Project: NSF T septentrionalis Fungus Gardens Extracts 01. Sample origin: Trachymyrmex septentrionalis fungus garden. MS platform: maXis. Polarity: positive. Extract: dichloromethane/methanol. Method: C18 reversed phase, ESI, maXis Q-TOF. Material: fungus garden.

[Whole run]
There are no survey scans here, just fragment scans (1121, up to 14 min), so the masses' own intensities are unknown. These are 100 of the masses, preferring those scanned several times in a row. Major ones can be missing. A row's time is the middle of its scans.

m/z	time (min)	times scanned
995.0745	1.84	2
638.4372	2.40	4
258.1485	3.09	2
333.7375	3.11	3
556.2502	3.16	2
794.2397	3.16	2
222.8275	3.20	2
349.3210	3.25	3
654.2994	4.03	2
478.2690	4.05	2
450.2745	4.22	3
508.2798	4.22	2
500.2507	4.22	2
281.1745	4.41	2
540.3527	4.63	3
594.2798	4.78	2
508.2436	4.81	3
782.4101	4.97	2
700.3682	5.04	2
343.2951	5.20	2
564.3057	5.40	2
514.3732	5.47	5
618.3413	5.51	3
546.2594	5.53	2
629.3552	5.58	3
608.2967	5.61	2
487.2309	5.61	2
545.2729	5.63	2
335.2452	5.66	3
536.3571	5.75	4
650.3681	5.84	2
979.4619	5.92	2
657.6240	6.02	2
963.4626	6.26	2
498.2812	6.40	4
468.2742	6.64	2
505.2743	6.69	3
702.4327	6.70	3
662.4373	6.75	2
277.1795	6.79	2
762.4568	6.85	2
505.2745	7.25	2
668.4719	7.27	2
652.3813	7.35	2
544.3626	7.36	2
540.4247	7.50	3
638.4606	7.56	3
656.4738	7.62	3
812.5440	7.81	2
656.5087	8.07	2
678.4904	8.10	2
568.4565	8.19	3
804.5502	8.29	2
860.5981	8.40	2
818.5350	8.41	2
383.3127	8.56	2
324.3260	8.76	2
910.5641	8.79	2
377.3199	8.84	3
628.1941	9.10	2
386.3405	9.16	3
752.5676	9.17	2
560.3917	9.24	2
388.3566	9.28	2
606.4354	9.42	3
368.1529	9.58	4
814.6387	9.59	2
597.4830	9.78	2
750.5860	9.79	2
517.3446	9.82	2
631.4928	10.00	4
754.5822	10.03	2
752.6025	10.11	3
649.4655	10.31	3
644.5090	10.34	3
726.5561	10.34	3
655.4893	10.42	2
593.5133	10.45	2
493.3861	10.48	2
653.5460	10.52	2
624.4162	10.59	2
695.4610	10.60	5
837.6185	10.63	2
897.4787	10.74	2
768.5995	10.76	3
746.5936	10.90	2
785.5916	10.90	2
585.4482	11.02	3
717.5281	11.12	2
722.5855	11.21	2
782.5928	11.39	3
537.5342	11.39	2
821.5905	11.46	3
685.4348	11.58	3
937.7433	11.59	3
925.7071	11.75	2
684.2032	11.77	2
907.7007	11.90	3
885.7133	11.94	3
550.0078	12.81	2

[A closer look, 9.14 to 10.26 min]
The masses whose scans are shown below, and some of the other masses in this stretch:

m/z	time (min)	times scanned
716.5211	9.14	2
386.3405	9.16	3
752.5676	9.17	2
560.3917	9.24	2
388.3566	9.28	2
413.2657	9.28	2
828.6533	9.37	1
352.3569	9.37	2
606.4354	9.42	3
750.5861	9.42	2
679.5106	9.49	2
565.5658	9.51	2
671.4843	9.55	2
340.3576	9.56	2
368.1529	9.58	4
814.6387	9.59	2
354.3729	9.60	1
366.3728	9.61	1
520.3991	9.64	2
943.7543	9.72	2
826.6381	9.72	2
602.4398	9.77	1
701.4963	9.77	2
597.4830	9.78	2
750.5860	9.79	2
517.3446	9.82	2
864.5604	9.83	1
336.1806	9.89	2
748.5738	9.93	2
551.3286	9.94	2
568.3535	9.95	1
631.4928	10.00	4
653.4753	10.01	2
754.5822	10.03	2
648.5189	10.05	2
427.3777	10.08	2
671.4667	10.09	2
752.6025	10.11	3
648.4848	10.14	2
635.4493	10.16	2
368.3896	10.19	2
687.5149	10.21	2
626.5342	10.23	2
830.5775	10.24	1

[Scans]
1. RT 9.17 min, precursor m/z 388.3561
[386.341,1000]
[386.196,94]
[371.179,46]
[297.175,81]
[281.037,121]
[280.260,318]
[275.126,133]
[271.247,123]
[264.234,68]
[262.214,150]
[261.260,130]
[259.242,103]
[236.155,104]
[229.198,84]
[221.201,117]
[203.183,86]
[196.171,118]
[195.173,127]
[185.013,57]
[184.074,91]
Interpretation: Tentative composition C26H46NO+. This scan alone may not settle the call.

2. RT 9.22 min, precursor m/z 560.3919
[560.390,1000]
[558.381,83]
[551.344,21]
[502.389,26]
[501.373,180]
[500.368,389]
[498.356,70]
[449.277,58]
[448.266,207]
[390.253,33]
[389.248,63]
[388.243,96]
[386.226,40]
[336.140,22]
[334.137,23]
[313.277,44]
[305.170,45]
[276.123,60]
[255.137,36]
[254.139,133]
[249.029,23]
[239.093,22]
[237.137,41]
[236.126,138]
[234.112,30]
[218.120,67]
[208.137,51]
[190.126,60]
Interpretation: Tentative composition C31H55NNaO6+. This scan alone may not settle the call.

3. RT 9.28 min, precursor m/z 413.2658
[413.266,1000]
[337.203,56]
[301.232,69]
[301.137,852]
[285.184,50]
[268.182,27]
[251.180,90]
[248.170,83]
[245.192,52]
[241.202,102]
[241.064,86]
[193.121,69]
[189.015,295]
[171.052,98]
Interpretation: Tentative composition C24H38NaO4+.

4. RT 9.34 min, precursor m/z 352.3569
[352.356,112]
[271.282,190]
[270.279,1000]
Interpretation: Ion C23H46NO+, likely [M+H]+ of C23H45NO; structure open. Confidence 0.91.
Peaks:
- 352.356 = C23H46NO+ (precursor)
- 270.279 = C17H36NO+ (C6H10 lost)
Chance of each structure for C23H45NO [M+H]+:
- N-cyclohexylheptadecanamide, CCCCCCCCCCCCCCCCC(=O)NC1CCCCC1 0.25
- CCCCCCCCCCCCCCCC(=O)N(C)C1CCCCC1 (in silico) 0.04
- something else 0.71

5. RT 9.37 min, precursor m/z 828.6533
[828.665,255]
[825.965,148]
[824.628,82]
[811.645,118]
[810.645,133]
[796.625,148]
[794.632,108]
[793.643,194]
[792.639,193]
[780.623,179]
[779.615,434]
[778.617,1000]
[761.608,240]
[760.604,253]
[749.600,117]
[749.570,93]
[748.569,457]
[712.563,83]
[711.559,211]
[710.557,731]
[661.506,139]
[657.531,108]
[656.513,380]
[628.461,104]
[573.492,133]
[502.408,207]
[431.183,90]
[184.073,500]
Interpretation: Losses from the precursor: H2O to 810.645, CH4O to 796.625.

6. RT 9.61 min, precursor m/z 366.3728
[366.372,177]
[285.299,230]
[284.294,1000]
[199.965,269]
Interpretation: Ion C24H48NO+, likely [M+H]+ of C24H47NO; structure open. Confidence 0.94.
Peaks:
- 366.372 = C24H48NO+ (precursor)
- 284.294 = C18H38NO+ (C6H10 lost)
Chance of each structure for C24H47NO [M+H]+:
- N-cyclohexyloctadecanamide, CCCCCCCCCCCCCCCCCC(=O)NC1CCCCC1 0.47
- something else 0.53

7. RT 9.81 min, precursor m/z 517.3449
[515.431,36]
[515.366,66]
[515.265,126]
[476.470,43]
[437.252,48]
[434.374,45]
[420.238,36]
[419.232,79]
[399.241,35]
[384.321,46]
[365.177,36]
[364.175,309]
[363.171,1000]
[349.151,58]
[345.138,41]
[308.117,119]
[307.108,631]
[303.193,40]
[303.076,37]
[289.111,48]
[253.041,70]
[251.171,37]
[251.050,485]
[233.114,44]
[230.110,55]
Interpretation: Ion C31H50O4P+, likely [M+H]+ of C31H49O4P; structure open. Confidence 0.91. Class: Organic phosphoric acids and derivatives.
Peaks:
- 419.232 = C24H36O4P+ (C7H14 lost)
- 363.171 = C20H28O4P+ (C11H22 lost)
- 308.117 = C16H21O4P+•
- 307.108 = C16H20O4P+
Chance of each structure for C31H49O4P [M+H]+:
- CC(C)OP(=O)(Oc1ccc(C(C)(C)C)cc1C(C)(C)C)Oc1ccc(C(C)(C)C)cc1C(C)(C)C (in silico) 0.14
- CCCOP(=O)(Oc1ccc(C(C)(C)C)cc1C(C)(C)C)Oc1ccc(C(C)(C)C)cc1C(C)(C)C (in silico) 0.06
- something else 0.80

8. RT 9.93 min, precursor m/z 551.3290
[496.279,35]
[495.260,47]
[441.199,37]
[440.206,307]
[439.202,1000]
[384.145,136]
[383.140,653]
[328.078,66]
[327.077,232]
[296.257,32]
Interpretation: Ion C34H48O4P+, likely [M+H]+ of C34H47O4P; structure open. Confidence 0.94. Class: Organic phosphoric acids and derivatives.
Peaks:
- 439.202 = C26H32O4P+ (C8H16 lost)
- 383.140 = C22H24O4P+ (C12H24 lost)
- 327.077 = C18H16O4P+
Chance of each structure for C34H47O4P [M+H]+:
- bis(2,4-ditert-butylphenyl) phenyl phosphate, CC(C)(C)c1ccc(OP(=O)(Oc2ccccc2)Oc2ccc(C(C)(C)C)cc2C(C)(C)C)c(C(C)(C)C)c1 0.21
- CC(C)(C)c1ccc(OP(=O)(Oc2ccc(C(C)(C)C)cc2)Oc2ccc(C(C)(C)C)cc2C(C)(C)C)cc1 (in silico) 0.03
- something else 0.76

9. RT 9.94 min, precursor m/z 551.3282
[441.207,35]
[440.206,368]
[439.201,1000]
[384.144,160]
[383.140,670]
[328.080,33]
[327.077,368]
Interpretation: Ion C34H48O4P+, likely [M+H]+ of C34H47O4P; structure open. Confidence 0.95. Class: Organic phosphoric acids and derivatives.
Peaks:
- 439.201 = C26H32O4P+ (C8H16 lost)
- 383.140 = C22H24O4P+ (C12H24 lost)
- 327.077 = C18H16O4P+
Chance of each structure for C34H47O4P [M+H]+:
- bis(2,4-ditert-butylphenyl) phenyl phosphate, CC(C)(C)c1ccc(OP(=O)(Oc2ccccc2)Oc2ccc(C(C)(C)C)cc2C(C)(C)C)c(C(C)(C)C)c1 0.21
- CC(C)(C)c1ccc(OP(=O)(Oc2ccc(C(C)(C)C)cc2)Oc2ccc(C(C)(C)C)cc2C(C)(C)C)cc1 (in silico) 0.03
- something else 0.76

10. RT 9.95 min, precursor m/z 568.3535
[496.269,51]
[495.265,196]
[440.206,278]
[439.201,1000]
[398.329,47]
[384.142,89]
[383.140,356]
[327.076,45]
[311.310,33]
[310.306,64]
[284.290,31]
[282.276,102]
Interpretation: Elutes with scan 8, and together they fit one molecule, C34H47O4P, as [M+H]+ there and [M+NH4]+ here. So this ion is probably C34H51NO4P+.
Peaks:
- 495.265 = C30H40O4P+ (C4H11N lost)
- 439.201 = C26H32O4P+ (C8H19N lost)
- 383.140 = C22H24O4P+ (C12H27N lost)
Chance of each structure for C34H47O4P [M+NH4]+:
- bis(2,4-ditert-butylphenyl) phenyl phosphate, CC(C)(C)c1ccc(OP(=O)(Oc2ccccc2)Oc2ccc(C(C)(C)C)cc2C(C)(C)C)c(C(C)(C)C)c1 0.10
- something else 0.90

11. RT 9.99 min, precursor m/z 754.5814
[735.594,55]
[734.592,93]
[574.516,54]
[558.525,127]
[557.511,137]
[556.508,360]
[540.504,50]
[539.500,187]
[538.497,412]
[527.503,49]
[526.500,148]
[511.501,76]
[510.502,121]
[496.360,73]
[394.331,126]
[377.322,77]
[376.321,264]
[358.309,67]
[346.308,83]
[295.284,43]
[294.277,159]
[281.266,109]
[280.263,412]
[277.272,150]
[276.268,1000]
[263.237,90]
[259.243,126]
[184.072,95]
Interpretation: Ion C43H80NO9+, likely [M+H]+ of C43H79NO9; structure open. Confidence 0.98.
Peaks:
- 558.525 = C37H68NO2+ (C6H12O7 lost)
- 556.508 = C37H66NO2+ (C6H14O7 lost)
- 526.500 = C36H64NO+
- 510.502 = C36H64N+
- 394.331 = C24H44NO3+
- 376.321 = C24H42NO2+
- 358.309 = C24H40NO+
- 280.263 = C18H34NO+
- 276.268 = C19H34N+
- 263.237 = C18H31O+
- 259.243 = C19H31+

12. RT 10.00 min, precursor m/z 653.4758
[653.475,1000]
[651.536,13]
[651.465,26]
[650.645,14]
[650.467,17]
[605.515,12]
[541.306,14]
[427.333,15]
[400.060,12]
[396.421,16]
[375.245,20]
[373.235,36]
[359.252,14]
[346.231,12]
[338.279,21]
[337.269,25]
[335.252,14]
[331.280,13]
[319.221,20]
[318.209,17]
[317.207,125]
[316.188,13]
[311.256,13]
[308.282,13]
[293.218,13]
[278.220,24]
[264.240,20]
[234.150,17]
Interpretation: Tentative composition C39H66NaO6+. Another ion of the same compound would help confirm this.

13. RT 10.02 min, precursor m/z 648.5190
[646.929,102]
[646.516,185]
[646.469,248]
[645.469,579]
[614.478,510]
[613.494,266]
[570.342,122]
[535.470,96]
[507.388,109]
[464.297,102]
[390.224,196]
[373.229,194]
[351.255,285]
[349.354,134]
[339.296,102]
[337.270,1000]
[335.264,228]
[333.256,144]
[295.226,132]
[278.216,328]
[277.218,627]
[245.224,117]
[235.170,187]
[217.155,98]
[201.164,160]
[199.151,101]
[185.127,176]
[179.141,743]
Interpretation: Tentative composition C39H70NO6+. This scan alone may not settle the call. Much of the strong signal is not assigned to this ion.

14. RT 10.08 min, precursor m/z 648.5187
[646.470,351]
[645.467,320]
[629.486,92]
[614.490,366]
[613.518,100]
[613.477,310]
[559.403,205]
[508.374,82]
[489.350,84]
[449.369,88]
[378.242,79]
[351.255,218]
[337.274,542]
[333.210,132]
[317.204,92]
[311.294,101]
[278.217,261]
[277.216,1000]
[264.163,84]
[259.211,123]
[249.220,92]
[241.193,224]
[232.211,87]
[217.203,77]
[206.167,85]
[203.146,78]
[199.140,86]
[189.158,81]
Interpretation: Tentative composition C39H70NO6+. Confidence 0.81.
Peaks:
- 614.490 = C39H66O5+•
- 351.255 = C24H33NO+•
- 337.274 = C21H37O3+
- 333.210 = C23H27NO+•
- 311.294 = C20H39O2+
- 277.216 = C18H29O2+

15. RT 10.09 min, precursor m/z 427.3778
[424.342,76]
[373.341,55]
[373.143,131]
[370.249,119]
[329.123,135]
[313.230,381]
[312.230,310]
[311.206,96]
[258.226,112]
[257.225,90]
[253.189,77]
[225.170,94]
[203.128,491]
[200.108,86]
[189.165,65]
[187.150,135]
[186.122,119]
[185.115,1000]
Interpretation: Tentative composition C26H51O4+.

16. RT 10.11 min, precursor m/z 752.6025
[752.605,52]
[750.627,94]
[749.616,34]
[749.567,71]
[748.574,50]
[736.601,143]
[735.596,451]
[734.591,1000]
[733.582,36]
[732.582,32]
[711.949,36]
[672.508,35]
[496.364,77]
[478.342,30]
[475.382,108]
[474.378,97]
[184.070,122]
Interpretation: Tentative composition C44H82NO8+. The call may need more than this one scan. Confidence 0.65.
Peaks:
- 752.605 = C44H82NO8+ (precursor)
- 734.591 = C44H80NO7+ (H2O lost)
- 496.364 = C28H50NO6+
- 474.378 = C26H52NO6+

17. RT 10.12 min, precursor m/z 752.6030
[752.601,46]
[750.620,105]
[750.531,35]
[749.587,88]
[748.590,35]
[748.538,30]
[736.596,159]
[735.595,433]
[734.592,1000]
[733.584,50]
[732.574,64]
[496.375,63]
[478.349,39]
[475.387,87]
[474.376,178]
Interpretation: Tentative composition C44H82NO8+. The call may need more than this one scan. Confidence 0.59.
Peaks:
- 752.601 = C44H82NO8+ (precursor)
- 734.592 = C44H80NO7+ (H2O lost)
- 474.376 = C26H52NO6+

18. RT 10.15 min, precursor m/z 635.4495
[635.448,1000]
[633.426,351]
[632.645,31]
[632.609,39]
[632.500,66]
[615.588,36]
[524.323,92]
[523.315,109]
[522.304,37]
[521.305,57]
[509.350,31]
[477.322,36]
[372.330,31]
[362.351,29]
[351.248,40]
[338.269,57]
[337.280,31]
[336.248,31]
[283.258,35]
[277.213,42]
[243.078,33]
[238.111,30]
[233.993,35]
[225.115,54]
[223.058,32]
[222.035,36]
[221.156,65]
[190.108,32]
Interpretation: Tentative composition C35H64NaO8+. Another ion of the same compound would help confirm this.

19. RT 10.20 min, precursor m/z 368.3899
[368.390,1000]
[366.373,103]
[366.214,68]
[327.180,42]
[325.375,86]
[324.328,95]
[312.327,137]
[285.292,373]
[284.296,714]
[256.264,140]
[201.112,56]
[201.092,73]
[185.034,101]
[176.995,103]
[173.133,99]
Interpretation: Composition C24H50NO+; not identified further. This scan alone may not settle the call.

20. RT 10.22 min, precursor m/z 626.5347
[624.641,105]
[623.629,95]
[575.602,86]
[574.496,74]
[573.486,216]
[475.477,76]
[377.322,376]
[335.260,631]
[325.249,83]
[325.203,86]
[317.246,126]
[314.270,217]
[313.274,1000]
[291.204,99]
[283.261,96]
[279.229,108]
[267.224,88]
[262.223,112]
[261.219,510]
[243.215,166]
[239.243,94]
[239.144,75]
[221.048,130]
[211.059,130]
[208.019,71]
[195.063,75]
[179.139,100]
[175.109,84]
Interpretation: Tentative composition C37H72NO6+. Confidence 0.89. Class: Glycerolipids.
Peaks:
- 573.486 = C37H65O4+ (2 H2O + NH3 lost)
- 335.260 = C24H33N+•
- 317.246 = C21H33O2+
- 314.270 = C18H36NO3+
- 313.274 = C19H37O3+

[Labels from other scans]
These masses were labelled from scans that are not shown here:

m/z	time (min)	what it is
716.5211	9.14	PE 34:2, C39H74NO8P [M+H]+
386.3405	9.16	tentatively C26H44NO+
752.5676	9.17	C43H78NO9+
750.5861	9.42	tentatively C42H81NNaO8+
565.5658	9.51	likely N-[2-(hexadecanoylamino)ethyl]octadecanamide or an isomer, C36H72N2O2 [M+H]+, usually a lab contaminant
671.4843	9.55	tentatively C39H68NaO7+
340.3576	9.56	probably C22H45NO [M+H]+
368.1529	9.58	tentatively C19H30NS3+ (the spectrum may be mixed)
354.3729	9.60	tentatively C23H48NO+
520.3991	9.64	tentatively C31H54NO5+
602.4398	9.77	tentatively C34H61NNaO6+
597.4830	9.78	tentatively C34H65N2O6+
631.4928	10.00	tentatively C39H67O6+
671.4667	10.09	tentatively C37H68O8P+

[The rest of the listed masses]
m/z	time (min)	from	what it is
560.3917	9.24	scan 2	tentatively C31H55NNaO6+
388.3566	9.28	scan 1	tentatively C26H46NO+
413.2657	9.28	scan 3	tentatively C24H38NaO4+
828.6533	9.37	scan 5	no label
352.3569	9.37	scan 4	probably C23H45NO [M+H]+
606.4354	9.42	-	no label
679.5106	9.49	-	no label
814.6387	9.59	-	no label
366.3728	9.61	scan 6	probably C24H47NO [M+H]+
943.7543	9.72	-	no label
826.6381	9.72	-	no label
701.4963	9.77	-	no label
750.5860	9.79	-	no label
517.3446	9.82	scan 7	probably C31H49O4P [M+H]+
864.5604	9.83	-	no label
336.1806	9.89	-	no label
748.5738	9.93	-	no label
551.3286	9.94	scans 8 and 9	probably C34H47O4P [M+H]+
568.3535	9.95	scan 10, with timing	probably [M+NH4]+ of the molecule that gives 551.3286 (C34H47O4P)
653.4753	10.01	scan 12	tentatively C39H66NaO6+
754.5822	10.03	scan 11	probably C43H79NO9 [M+H]+
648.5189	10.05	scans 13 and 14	tentatively C39H70NO6+ (the spectrum may be mixed)
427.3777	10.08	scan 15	tentatively C26H51O4+
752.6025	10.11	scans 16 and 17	tentatively C44H82NO8+
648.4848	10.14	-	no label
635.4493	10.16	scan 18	tentatively C35H64NaO8+
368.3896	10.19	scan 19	probably C24H50NO+
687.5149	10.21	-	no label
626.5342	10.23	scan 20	tentatively C37H72NO6+
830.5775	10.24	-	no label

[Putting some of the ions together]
- At 9.94 min, 2 masses probably come from one molecule, C34H47O4P: 551.3286 [M+H]+ and 568.3535 [M+NH4]+.